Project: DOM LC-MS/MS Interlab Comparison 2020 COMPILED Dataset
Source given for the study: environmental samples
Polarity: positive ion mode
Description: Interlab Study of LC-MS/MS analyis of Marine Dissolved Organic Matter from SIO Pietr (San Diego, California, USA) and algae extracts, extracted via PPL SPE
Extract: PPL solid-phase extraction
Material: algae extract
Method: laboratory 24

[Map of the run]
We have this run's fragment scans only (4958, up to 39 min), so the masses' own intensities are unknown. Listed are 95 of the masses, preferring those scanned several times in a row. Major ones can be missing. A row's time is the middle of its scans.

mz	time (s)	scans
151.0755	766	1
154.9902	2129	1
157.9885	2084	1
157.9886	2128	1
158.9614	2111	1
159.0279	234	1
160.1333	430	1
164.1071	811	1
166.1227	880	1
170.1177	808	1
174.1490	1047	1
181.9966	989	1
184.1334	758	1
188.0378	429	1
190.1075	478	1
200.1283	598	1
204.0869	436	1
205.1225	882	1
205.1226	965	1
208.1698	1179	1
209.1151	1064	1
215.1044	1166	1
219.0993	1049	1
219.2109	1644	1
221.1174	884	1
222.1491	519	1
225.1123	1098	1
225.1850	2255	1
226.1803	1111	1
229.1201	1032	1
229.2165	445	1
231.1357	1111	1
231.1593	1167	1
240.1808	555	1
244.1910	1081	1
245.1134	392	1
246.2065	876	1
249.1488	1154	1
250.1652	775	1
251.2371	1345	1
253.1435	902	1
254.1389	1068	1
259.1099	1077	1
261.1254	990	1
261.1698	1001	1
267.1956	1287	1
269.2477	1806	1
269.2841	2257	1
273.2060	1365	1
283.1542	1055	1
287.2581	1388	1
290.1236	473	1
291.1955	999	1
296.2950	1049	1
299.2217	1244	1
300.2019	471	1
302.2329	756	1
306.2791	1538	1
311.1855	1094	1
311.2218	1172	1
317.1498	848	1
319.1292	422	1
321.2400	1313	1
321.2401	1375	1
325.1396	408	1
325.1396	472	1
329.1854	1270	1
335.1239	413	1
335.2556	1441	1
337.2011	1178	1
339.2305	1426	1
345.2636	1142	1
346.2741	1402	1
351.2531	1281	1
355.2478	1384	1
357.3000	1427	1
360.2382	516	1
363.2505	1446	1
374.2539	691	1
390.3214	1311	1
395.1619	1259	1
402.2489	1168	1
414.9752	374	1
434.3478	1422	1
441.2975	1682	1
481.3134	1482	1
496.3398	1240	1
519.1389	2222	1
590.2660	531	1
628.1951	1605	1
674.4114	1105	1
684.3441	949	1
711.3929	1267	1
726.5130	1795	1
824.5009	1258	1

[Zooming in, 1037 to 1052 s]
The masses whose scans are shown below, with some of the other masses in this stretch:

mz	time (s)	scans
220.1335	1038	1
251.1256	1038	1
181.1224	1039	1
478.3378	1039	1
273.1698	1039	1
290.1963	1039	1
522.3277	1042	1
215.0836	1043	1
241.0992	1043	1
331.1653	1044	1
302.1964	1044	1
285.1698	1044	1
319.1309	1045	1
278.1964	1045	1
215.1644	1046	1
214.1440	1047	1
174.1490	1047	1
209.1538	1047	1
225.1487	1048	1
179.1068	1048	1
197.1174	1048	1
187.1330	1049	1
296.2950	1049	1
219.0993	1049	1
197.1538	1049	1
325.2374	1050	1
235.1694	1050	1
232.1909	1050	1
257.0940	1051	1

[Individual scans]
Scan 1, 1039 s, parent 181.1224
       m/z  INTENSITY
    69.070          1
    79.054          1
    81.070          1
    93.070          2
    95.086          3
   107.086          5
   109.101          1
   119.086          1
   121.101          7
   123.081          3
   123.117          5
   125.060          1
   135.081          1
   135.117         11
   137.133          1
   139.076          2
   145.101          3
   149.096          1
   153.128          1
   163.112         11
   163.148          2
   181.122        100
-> Putatively Dihydroactinidiolide (C11H16O2, [M+H]+): CC1(C)CCCC2(C)OC(=O)C=C12 A positional isomer or stereoisomer could give the same spectrum. Class: Benzofurans.
Peaks: 181.122: precursor | 163.112: C11H15O+ (loss of H2O) | 153.128: C10H17O+ (loss of CO) | 145.101: C11H13+ (loss of 2 H2O) | 139.076: C8H11O2+ (loss of C3H6) | 137.133: C10H17+ (loss of CO2) | 135.117: C10H15+ (loss of CH2O2) | 125.060: C7H9O2+ (loss of C4H8) | 123.081: C8H11O+ (loss of C3H6O) | 119.086: C9H11+ (loss of C2H6O2) | 109.101: C8H13+ (loss of C3H4O2) | 107.086: C8H11+ (loss of C3H6O2) | 95.086: C7H11+ (loss of C4H6O2) | 93.070: C7H9+ (loss of C4H8O2) | 81.070: C6H9+ | 69.070: C5H9+

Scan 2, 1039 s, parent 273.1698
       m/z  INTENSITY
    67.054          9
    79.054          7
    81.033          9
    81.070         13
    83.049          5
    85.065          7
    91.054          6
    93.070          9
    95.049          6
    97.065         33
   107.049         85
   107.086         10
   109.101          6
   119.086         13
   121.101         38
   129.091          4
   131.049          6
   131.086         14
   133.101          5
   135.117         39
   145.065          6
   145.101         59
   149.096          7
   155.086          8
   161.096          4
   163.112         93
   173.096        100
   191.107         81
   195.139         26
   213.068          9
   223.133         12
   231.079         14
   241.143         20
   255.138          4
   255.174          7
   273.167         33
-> Ion C14H25O5+, likely [M+H]+ of C14H24O5; structure open.
Chance of each structure for C14H24O5 [M+H]+: dimethyl (E)-4-hydroxydodec-2-enedioate, COC(=O)C=CC(O)CCCCCCCC(=O)OC (18%) | not listed (82%)
Peaks: 273.167: precursor | 241.143: C13H21O4+ (loss of CH4O) | 223.133: C13H19O3+ | 195.139: C12H19O2+ (loss of C2H6O3) | 191.107: C12H15O2+ | 173.096: C12H13O+ | 163.112: C11H15O+ | 161.096: C11H13O+ | 155.086: C12H11+ | 149.096: C10H13O+ | 145.101: C11H13+ | 145.065: C10H9O+ | 135.117: C10H15+ | 133.101: C10H13+ | 131.086: C10H11+ | 131.049: C9H7O+ | 129.091: C7H13O2+ | 119.086: C9H11+ | 109.101: C8H13+ | 107.086: C8H11+ | 107.049: C7H7O+ | 97.065: C6H9O+ | 95.049: C6H7O+ | 93.070: C7H9+ | 91.054: C7H7+ | 85.065: C5H9O+ | 83.049: C5H7O+ | 81.070: C6H9+ | 81.033: C5H5O+ | 79.054: C6H7+ | 67.054: C5H7+

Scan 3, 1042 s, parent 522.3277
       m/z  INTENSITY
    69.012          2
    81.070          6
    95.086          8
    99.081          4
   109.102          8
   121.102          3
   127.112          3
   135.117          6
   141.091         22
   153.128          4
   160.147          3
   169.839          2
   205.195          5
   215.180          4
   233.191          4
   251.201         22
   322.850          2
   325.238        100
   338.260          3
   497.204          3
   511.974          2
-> Ion C25H48NO10+, likely [M+NH4]+ of C25H44O10; structure open.
Peaks: 325.238: C19H33O4+ | 251.201: C16H27O2+ | 233.191: C16H25O+ | 215.180: C16H23+ | 205.195: C15H25+ | 141.091: C8H13O2+ | 135.117: C10H15+ | 109.102: C8H13+ | 95.086: C7H11+ | 81.070: C6H9+

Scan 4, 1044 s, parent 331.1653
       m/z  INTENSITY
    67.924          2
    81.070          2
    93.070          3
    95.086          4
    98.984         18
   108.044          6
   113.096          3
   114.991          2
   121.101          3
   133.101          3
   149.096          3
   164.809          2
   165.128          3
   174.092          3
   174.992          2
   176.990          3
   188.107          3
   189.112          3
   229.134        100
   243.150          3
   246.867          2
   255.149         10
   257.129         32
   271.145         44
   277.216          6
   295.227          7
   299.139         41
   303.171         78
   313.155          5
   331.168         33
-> Ion C18H23N2O4+, likely [M+H]+ of C18H22N2O4; structure open.
Peaks: 331.168: precursor | 313.155: C18H21N2O3+ (loss of H2O) | 303.171: C17H23N2O3+ (loss of CO) | 299.139: C17H19N2O3+ (loss of CH4O) | 271.145: C16H19N2O2+ (loss of C2H4O2) | 257.129: C15H17N2O2+ (loss of C3H6O2) | 255.149: C16H19N2O+ (loss of C2H4O3) | 229.134: C14H17N2O+ | 108.044: C6H6NO+ | 95.086: C7H11+

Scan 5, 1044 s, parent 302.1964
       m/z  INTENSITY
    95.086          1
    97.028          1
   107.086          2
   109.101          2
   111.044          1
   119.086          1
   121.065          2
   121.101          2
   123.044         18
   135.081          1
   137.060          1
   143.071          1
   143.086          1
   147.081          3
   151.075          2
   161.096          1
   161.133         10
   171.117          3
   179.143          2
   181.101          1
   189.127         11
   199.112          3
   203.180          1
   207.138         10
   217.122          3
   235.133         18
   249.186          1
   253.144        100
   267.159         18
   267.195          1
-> Composition C15H28NO5+; not identified further.
Peaks: 267.159: C15H23O4+ (loss of H2O + NH3) | 253.144: C14H21O4+ | 235.133: C14H19O3+ | 207.138: C13H19O2+ | 189.127: C13H17O+ | 161.133: C12H17+ | 123.044: C7H7O2+

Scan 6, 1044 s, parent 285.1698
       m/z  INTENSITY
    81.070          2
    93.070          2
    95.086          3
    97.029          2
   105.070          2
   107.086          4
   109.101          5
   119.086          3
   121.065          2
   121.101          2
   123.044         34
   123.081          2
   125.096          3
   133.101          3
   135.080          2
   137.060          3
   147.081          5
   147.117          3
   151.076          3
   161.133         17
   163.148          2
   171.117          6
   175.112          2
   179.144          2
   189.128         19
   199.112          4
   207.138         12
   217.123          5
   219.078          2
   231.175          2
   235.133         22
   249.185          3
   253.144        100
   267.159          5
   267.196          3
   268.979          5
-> Ion C15H25O5+, likely [M+H]+ of C15H24O5; structure open.
Peaks: 267.159: C15H23O4+ (loss of H2O) | 253.144: C14H21O4+ (loss of CH4O) | 235.133: C14H19O3+ | 217.123: C14H17O2+ | 207.138: C13H19O2+ (loss of C2H6O3) | 189.128: C13H17O+ | 171.117: C13H15+ | 161.133: C12H17+ | 147.081: C10H11O+ | 123.044: C7H7O2+ | 109.101: C8H13+

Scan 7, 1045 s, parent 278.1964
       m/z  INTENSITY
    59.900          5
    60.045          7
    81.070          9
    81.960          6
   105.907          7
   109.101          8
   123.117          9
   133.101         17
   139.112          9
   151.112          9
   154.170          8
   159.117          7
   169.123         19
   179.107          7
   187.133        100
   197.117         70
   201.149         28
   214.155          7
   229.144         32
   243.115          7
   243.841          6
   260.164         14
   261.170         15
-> Composition C13H28NO5+; not identified further.
Peaks: 261.170: C13H25O5+ (loss of NH3) | 229.144: C12H21O4+ | 201.149: C11H21O3+ (loss of C2H7NO2) | 197.117: C11H17O3+ | 187.133: C10H19O3+ (loss of C3H9NO2) | 179.107: C11H15O2+ | 169.123: C10H17O2+ | 159.117: C12H15+ | 151.112: C10H15O+ | 139.112: C9H15O+ | 133.101: C10H13+ | 123.117: C9H15+ | 109.101: C8H13+ | 81.070: C6H9+

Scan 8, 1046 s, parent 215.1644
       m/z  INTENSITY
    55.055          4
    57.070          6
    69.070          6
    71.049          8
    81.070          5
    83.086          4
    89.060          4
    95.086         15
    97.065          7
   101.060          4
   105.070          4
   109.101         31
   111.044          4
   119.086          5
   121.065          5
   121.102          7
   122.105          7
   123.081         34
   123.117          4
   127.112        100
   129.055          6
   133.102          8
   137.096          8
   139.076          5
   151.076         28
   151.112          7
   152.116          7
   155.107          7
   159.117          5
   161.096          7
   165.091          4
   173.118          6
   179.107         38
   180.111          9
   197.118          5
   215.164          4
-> Ion C12H23O3+, likely [M+H]+ of C12H22O3; structure open.
Peaks: 215.164: precursor | 173.118: C9H17O3+ (loss of C3H6) | 155.107: C9H15O2+ (loss of C3H8O) | 151.112: C10H15O+ | 137.096: C9H13O+ | 133.102: C10H13+ | 129.055: C6H9O3+ (loss of C6H14) | 127.112: C8H15O+ (loss of C4H8O2) | 123.117: C9H15+ (loss of C3H8O3) | 119.086: C9H11+ | 109.101: C8H13+ | 101.060: C5H9O2+ | 97.065: C6H9O+ | 95.086: C7H11+ | 83.086: C6H11+ | 81.070: C6H9+ | 71.049: C4H7O+ | 69.070: C5H9+ | 57.070: C4H9+

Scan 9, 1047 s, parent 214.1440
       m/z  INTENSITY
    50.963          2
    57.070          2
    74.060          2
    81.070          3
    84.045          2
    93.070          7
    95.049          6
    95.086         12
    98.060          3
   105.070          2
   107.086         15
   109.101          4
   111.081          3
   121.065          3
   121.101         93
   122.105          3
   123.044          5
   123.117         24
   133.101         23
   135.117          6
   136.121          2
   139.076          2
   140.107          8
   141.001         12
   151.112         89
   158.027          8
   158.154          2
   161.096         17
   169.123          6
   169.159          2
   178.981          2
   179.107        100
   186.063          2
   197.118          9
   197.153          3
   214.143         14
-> Composition C11H20NO3+; not identified further.
Peaks: 214.143: precursor | 197.118: C11H17O3+ (loss of NH3) | 179.107: C11H15O2+ (loss of H2O + NH3) | 169.123: C10H17O2+ (loss of CH3NO) | 161.096: C11H13O+ (loss of 2 H2O + NH3) | 151.112: C10H15O+ (loss of CH5NO2) | 135.117: C10H15+ (loss of CH5NO3) | 133.101: C10H13+ | 123.117: C9H15+ (loss of C2H5NO3) | 107.086: C8H11+ | 95.086: C7H11+ | 95.049: C6H7O+ | 93.070: C7H9+

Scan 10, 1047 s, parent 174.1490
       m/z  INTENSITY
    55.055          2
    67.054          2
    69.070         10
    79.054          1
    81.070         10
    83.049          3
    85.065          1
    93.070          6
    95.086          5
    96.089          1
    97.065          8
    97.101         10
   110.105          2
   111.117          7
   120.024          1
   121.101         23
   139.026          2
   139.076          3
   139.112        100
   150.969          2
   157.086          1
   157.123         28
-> Ion C9H20NO2+, likely [M+NH4]+ of C9H16O2; structure open. Class: Lactones.
Chance of each structure for C9H16O2 [M+NH4]+: -Nonanolactone, CCCCCC1CCC(=O)O1 (18%) | 3-Methyl-4-octanolide, CCCCC1OC(=O)CC1C (11%) | 6-methyl-6-propyloxan-2-one, CCCC1(C)CCCC(=O)O1 (7%) | 6,6-diethyloxan-2-one, CCC1(CC)CCCC(=O)O1 (6%) | 4-methyl-4-pentyloxetan-2-one, CCCCCC1(C)CC(=O)O1 (4%) | not listed (54%)
Peaks: 157.123: C9H17O2+ (loss of NH3) | 139.112: C9H15O+ (loss of H2O + NH3) | 111.117: C8H15+ (loss of CH5NO2) | 97.101: C7H13+ (loss of C2H7NO2) | 97.065: C6H9O+ | 95.086: C7H11+ | 93.070: C7H9+ | 81.070: C6H9+ | 69.070: C5H9+

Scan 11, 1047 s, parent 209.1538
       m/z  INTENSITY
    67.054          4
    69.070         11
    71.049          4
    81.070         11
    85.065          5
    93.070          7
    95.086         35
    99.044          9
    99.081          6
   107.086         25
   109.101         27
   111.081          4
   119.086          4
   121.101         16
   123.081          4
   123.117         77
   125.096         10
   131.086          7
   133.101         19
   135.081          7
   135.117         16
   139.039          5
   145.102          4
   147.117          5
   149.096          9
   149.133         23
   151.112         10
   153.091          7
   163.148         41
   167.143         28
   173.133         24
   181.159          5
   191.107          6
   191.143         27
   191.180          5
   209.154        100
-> Composition C13H21O2+; not identified further.
Peaks: 209.154: precursor | 191.143: C13H19O+ (loss of H2O) | 181.159: C12H21O+ (loss of CO) | 173.133: C13H17+ (loss of 2 H2O) | 167.143: C11H19O+ (loss of C2H2O) | 163.148: C12H19+ (loss of CH2O2) | 153.091: C9H13O2+ (loss of C4H8) | 151.112: C10H15O+ (loss of C3H6O) | 149.133: C11H17+ (loss of C2H4O2) | 149.096: C10H13O+ (loss of C3H8O) | 147.117: C11H15+ (loss of C2H6O2) | 145.102: C11H13+ | 135.117: C10H15+ (loss of C3H6O2) | 135.081: C9H11O+ (loss of C4H10O) | 133.101: C10H13+ (loss of C3H8O2) | 131.086: C10H11+ | 125.096: C8H13O+ (loss of C5H8O) | 123.117: C9H15+ (loss of C4H6O2) | 123.081: C8H11O+ (loss of C5H10O) | 119.086: C9H11+ (loss of C4H10O2) | 111.081: C7H11O+ (loss of C6H10O) | 109.101: C8H13+ | 107.086: C8H11+ | 99.081: C6H11O+ | 99.044: C5H7O2+ | 95.086: C7H11+ | 93.070: C7H9+ | 85.065: C5H9O+ | 81.070: C6H9+ | 71.049: C4H7O+ | 69.070: C5H9+ | 67.054: C5H7+

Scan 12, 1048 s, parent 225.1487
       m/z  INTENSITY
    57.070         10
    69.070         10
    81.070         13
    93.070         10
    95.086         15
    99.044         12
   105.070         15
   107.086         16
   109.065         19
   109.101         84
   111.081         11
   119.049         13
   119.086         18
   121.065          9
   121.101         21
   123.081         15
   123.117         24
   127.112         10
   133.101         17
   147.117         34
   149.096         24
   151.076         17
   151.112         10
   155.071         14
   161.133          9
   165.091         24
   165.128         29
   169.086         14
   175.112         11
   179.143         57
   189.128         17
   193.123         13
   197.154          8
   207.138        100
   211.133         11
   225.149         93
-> Ion C13H21O3+, likely [M+H]+ of C13H20O3; structure open.
Peaks: 225.149: precursor | 211.133: C12H19O3+ (loss of CH2) | 207.138: C13H19O2+ (loss of H2O) | 197.154: C12H21O2+ (loss of CO) | 193.123: C12H17O2+ (loss of CH4O) | 189.128: C13H17O+ (loss of 2 H2O) | 179.143: C12H19O+ (loss of CH2O2) | 175.112: C12H15O+ | 169.086: C9H13O3+ (loss of C4H8) | 165.128: C11H17O+ (loss of C2H4O2) | 165.091: C10H13O2+ (loss of C3H8O) | 161.133: C12H17+ (loss of CH2O2 + H2O) | 155.071: C8H11O3+ (loss of C5H10) | 151.112: C10H15O+ (loss of C3H6O2) | 151.076: C9H11O2+ (loss of C4H10O) | 149.096: C10H13O+ (loss of C3H8O2) | 147.117: C11H15+ (loss of C2H6O3) | 133.101: C10H13+ (loss of C3H8O3) | 127.112: C8H15O+ (loss of C5H6O2) | 123.117: C9H15+ | 123.081: C8H11O+ | 121.065: C8H9O+ | 119.086: C9H11+ | 119.049: C8H7O+ | 111.081: C7H11O+ | 109.101: C8H13+ | 109.065: C7H9O+ | 107.086: C8H11+ | 105.070: C8H9+ | 99.044: C5H7O2+ | 95.086: C7H11+ | 93.070: C7H9+ | 81.070: C6H9+ | 69.070: C5H9+ | 57.070: C4H9+

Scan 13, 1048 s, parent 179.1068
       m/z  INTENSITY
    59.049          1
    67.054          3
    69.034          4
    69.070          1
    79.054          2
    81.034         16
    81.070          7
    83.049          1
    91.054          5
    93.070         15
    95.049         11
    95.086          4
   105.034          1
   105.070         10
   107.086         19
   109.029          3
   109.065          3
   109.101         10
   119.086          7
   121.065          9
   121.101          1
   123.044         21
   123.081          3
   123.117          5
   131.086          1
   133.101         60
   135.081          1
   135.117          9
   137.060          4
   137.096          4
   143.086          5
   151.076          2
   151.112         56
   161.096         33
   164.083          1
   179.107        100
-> Composition C11H15O2+; not identified further.
Peaks: 179.107: precursor | 161.096: C11H13O+ (loss of H2O) | 151.112: C10H15O+ (loss of CO) | 143.086: C11H11+ (loss of 2 H2O) | 137.096: C9H13O+ (loss of C2H2O) | 137.060: C8H9O2+ (loss of C3H6) | 135.117: C10H15+ (loss of CO2) | 133.101: C10H13+ (loss of CH2O2) | 123.117: C9H15+ (loss of C2O2) | 123.081: C8H11O+ (loss of C3H4O) | 123.044: C7H7O2+ (loss of C4H8) | 121.065: C8H9O+ (loss of C3H6O) | 119.086: C9H11+ (loss of C2H4O2) | 109.101: C8H13+ (loss of C3H2O2) | 109.065: C7H9O+ (loss of C4H6O) | 109.029: C6H5O2+ (loss of C5H10) | 107.086: C8H11+ (loss of C3H4O2) | 105.070: C8H9+ (loss of C3H6O2) | 95.086: C7H11+ (loss of C4H4O2) | 95.049: C6H7O+ (loss of C5H8O) | 93.070: C7H9+ (loss of C4H6O2) | 91.054: C7H7+ (loss of C4H8O2) | 81.070: C6H9+ (loss of C5H6O2) | 81.034: C5H5O+ (loss of C6H10O) | 69.034: C4H5O+ | 67.054: C5H7+

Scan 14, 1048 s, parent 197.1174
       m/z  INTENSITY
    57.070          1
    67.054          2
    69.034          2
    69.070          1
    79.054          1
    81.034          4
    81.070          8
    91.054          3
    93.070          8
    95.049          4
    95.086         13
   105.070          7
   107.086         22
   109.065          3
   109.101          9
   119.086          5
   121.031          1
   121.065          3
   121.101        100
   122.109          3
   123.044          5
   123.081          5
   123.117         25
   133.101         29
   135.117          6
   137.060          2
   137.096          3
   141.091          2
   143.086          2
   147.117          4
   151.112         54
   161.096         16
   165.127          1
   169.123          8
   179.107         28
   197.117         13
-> Composition C11H17O3+; not identified further. Possibly formed in the source.
Peaks: 197.117: precursor | 179.107: C11H15O2+ (loss of H2O) | 169.123: C10H17O2+ (loss of CO) | 161.096: C11H13O+ (loss of 2 H2O) | 151.112: C10H15O+ (loss of CH2O2) | 135.117: C10H15+ (loss of CH2O3) | 133.101: C10H13+ (loss of CH2O2 + H2O) | 123.117: C9H15+ (loss of C2H2O3) | 123.081: C8H11O+ (loss of C3H6O2) | 123.044: C7H7O2+ (loss of C4H10O) | 119.086: C9H11+ (loss of C2H6O3) | 109.101: C8H13+ (loss of C3H4O3) | 107.086: C8H11+ (loss of C3H6O3) | 105.070: C8H9+ (loss of C3H8O3) | 95.086: C7H11+ | 93.070: C7H9+ | 81.070: C6H9+

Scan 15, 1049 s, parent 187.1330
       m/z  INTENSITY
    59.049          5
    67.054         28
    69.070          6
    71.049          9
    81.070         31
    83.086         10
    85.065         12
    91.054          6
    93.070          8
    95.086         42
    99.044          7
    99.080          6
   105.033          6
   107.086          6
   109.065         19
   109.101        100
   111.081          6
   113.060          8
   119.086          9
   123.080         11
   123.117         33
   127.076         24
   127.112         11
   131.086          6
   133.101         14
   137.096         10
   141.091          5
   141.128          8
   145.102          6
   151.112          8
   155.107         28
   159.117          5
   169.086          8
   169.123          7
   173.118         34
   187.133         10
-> Composition C10H19O3+; not identified further.
Peaks: 187.133: precursor | 173.118: C9H17O3+ (loss of CH2) | 169.123: C10H17O2+ (loss of H2O) | 155.107: C9H15O2+ (loss of CH4O) | 151.112: C10H15O+ (loss of 2 H2O) | 141.128: C9H17O+ (loss of CH2O2) | 141.091: C8H13O2+ (loss of C2H6O) | 137.096: C9H13O+ | 133.101: C10H13+ (loss of 3 H2O) | 127.112: C8H15O+ (loss of C2H4O2) | 127.076: C7H11O2+ (loss of C3H8O) | 123.117: C9H15+ (loss of CH2O2 + H2O) | 123.080: C8H11O+ | 119.086: C9H11+ | 113.060: C6H9O2+ (loss of C4H10O) | 111.081: C7H11O+ (loss of C3H8O2) | 109.101: C8H13+ (loss of C2H6O3) | 109.065: C7H9O+ | 107.086: C8H11+ | 99.080: C6H11O+ (loss of C4H8O2) | 99.044: C5H7O2+ (loss of C5H12O) | 95.086: C7H11+ (loss of C3H8O3) | 93.070: C7H9+ | 91.054: C7H7+ | 85.065: C5H9O+ | 83.086: C6H11+ | 81.070: C6H9+ | 71.049: C4H7O+ | 69.070: C5H9+ | 67.054: C5H7+ | 59.049: C3H7O+

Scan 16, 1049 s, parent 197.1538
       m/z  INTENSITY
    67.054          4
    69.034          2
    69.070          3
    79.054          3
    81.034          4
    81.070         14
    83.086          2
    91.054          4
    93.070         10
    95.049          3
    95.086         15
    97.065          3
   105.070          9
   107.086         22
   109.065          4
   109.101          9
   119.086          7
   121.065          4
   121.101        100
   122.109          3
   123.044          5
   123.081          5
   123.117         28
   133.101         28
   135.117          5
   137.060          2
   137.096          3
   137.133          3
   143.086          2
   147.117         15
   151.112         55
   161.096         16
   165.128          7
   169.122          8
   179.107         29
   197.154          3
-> Composition C12H21O2+; not identified further.
Peaks: 197.154: precursor | 169.122: C10H17O2+ (loss of C2H4) | 165.128: C11H17O+ (loss of CH4O) | 151.112: C10H15O+ (loss of C2H6O) | 147.117: C11H15+ | 135.117: C10H15+ (loss of C2H6O2) | 133.101: C10H13+ | 123.117: C9H15+ (loss of C3H6O2) | 123.081: C8H11O+ (loss of C4H10O) | 119.086: C9H11+ | 109.101: C8H13+ (loss of C4H8O2) | 109.065: C7H9O+ (loss of C5H12O) | 107.086: C8H11+ (loss of C4H10O2) | 105.070: C8H9+ | 95.086: C7H11+ | 93.070: C7H9+ | 91.054: C7H7+ | 81.070: C6H9+

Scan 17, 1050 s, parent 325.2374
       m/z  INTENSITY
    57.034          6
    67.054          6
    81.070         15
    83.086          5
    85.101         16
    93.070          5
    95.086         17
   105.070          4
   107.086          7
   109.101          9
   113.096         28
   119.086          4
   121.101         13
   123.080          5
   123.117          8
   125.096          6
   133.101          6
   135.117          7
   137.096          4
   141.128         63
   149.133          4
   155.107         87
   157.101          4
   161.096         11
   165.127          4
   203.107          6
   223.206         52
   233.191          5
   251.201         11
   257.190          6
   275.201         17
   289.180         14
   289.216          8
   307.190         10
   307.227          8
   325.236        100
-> Composition C19H33O4+; not identified further.
Peaks: 325.236: precursor | 307.227: C19H31O3+ (loss of H2O) | 289.216: C19H29O2+ (loss of 2 H2O) | 275.201: C18H27O2+ | 257.190: C18H25O+ | 251.201: C16H27O2+ (loss of C3H6O2) | 233.191: C16H25O+ (loss of C3H8O3) | 223.206: C15H27O+ | 165.127: C11H17O+ | 161.096: C11H13O+ | 157.101: C12H13+ | 155.107: C9H15O2+ | 149.133: C11H17+ | 141.128: C9H17O+ | 137.096: C9H13O+ | 135.117: C10H15+ | 133.101: C10H13+ | 125.096: C8H13O+ | 123.117: C9H15+ | 123.080: C8H11O+ | 119.086: C9H11+ | 113.096: C7H13O+ | 109.101: C8H13+ | 107.086: C8H11+ | 105.070: C8H9+ | 95.086: C7H11+ | 93.070: C7H9+ | 85.101: C6H13+ | 83.086: C6H11+ | 81.070: C6H9+ | 67.054: C5H7+ | 57.034: C3H5O+

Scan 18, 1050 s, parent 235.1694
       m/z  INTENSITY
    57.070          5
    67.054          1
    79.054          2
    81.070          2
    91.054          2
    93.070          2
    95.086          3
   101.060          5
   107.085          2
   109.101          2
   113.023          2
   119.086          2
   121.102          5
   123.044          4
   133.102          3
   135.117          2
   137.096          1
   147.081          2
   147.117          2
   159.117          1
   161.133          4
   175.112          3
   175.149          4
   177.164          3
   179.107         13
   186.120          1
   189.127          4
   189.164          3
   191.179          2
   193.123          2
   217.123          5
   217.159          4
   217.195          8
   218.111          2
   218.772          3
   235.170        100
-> Ion C15H23O2+, likely [M+H]+ of C15H22O2; structure open.
Chance of each structure for C15H22O2 [M+H]+: 3,5-Ditert-butyl-4-hydroxybenzaldehyde, CC(C)(C)c1cc(C=O)cc(C(C)(C)C)c1O (27%) | 3,5-Di-tert-butylsalicylaldehyde, CC(C)(C)c1cc(C=O)c(O)c(C(C)(C)C)c1 (6%) | 3,5-Di-tert-butylbenzoic acid, CC(C)(C)c1cc(C(=O)O)cc(C(C)(C)C)c1 (5%) | not listed (62%)
Peaks: 235.170: precursor | 217.159: C15H21O+ (loss of H2O) | 193.123: C12H17O2+ (loss of C3H6) | 191.179: C14H23+ (loss of CO2) | 189.164: C14H21+ (loss of CH2O2) | 189.127: C13H17O+ (loss of C2H6O) | 179.107: C11H15O2+ (loss of C4H8) | 177.164: C13H21+ (loss of C2H2O2) | 175.149: C13H19+ (loss of C2H4O2) | 175.112: C12H15O+ (loss of C3H8O) | 161.133: C12H17+ (loss of C3H6O2) | 159.117: C12H15+ (loss of C3H8O2) | 147.117: C11H15+ (loss of C4H8O2) | 147.081: C10H11O+ (loss of C5H12O) | 137.096: C9H13O+ (loss of C6H10O) | 135.117: C10H15+ | 133.102: C10H13+ | 123.044: C7H7O2+ | 119.086: C9H11+ | 109.101: C8H13+ | 107.085: C8H11+ | 101.060: C5H9O2+ | 95.086: C7H11+ | 93.070: C7H9+ | 91.054: C7H7+ | 81.070: C6H9+ | 79.054: C6H7+ | 67.054: C5H7+ | 57.070: C4H9+

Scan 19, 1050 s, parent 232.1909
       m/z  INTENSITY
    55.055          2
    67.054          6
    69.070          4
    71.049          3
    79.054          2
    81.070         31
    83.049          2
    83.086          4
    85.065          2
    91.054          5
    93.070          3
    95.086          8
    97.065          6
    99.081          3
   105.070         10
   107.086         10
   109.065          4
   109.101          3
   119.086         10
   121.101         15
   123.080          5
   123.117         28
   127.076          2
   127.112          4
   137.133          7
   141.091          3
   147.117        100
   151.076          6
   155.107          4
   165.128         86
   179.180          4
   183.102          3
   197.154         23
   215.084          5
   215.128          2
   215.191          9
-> Ion C12H26NO3+, likely [M+NH4]+ of C12H22O3; structure open.
Peaks: 197.154: C12H21O2+ (loss of H2O + NH3) | 165.128: C11H17O+ | 147.117: C11H15+ | 137.133: C10H17+ | 127.112: C8H15O+ | 123.117: C9H15+ | 123.080: C8H11O+ | 119.086: C9H11+ | 107.086: C8H11+ | 105.070: C8H9+ | 97.065: C6H9O+ | 95.086: C7H11+ | 91.054: C7H7+ | 81.070: C6H9+ | 69.070: C5H9+ | 67.054: C5H7+

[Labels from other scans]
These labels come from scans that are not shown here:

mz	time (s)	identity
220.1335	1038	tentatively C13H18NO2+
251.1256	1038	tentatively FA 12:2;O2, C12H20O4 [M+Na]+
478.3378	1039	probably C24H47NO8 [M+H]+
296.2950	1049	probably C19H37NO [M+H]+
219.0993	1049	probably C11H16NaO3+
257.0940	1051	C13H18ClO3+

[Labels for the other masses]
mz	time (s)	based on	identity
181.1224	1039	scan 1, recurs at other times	putatively Dihydroactinidiolide, C11H16O2 [M+H]+ (perhaps background, or a peak's tail)
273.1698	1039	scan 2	probably C14H24O5 [M+H]+
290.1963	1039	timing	probably [M+NH4]+ of the molecule that gives 273.1698 (C14H24O5)
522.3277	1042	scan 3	probably C25H44O10 [M+NH4]+
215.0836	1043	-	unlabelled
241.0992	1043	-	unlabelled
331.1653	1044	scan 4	probably C18H22N2O4 [M+H]+
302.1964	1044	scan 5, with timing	probably [M+NH4]+ of the molecule that gives 285.1698 (C15H24O5)
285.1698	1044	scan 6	probably C15H24O5 [M+H]+
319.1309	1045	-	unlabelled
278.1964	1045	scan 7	C13H28NO5+
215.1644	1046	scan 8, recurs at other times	probably C12H22O3 [M+H]+ (perhaps background, or a peak's tail)
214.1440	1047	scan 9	C11H20NO3+
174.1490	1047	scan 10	probably C9H16O2 [M+NH4]+
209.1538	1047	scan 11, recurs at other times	C13H21O2+ (perhaps background, or a peak's tail)
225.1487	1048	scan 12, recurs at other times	probably C13H20O3 [M+H]+ (perhaps background, or a peak's tail)
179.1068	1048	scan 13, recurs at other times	C11H15O2+ (perhaps background, or a peak's tail)
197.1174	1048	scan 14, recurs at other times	C11H17O3+ (perhaps background, or a peak's tail)
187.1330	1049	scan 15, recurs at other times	C10H19O3+ (perhaps background, or a peak's tail)
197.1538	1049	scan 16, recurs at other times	C12H21O2+ (perhaps background, or a peak's tail)
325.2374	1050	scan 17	C19H33O4+
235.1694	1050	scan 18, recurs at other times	probably C15H22O2 [M+H]+ (perhaps background, or a peak's tail)
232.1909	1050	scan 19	probably C12H22O3 [M+NH4]+

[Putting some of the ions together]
- At 1039 s, 2 masses probably come from one molecule, C14H24O5: 273.1698 [M+H]+ and 290.1963 [M+NH4]+.
- At 1044 s, 2 masses probably come from one molecule, C15H24O5: 285.1698 [M+H]+ and 302.1964 [M+NH4]+.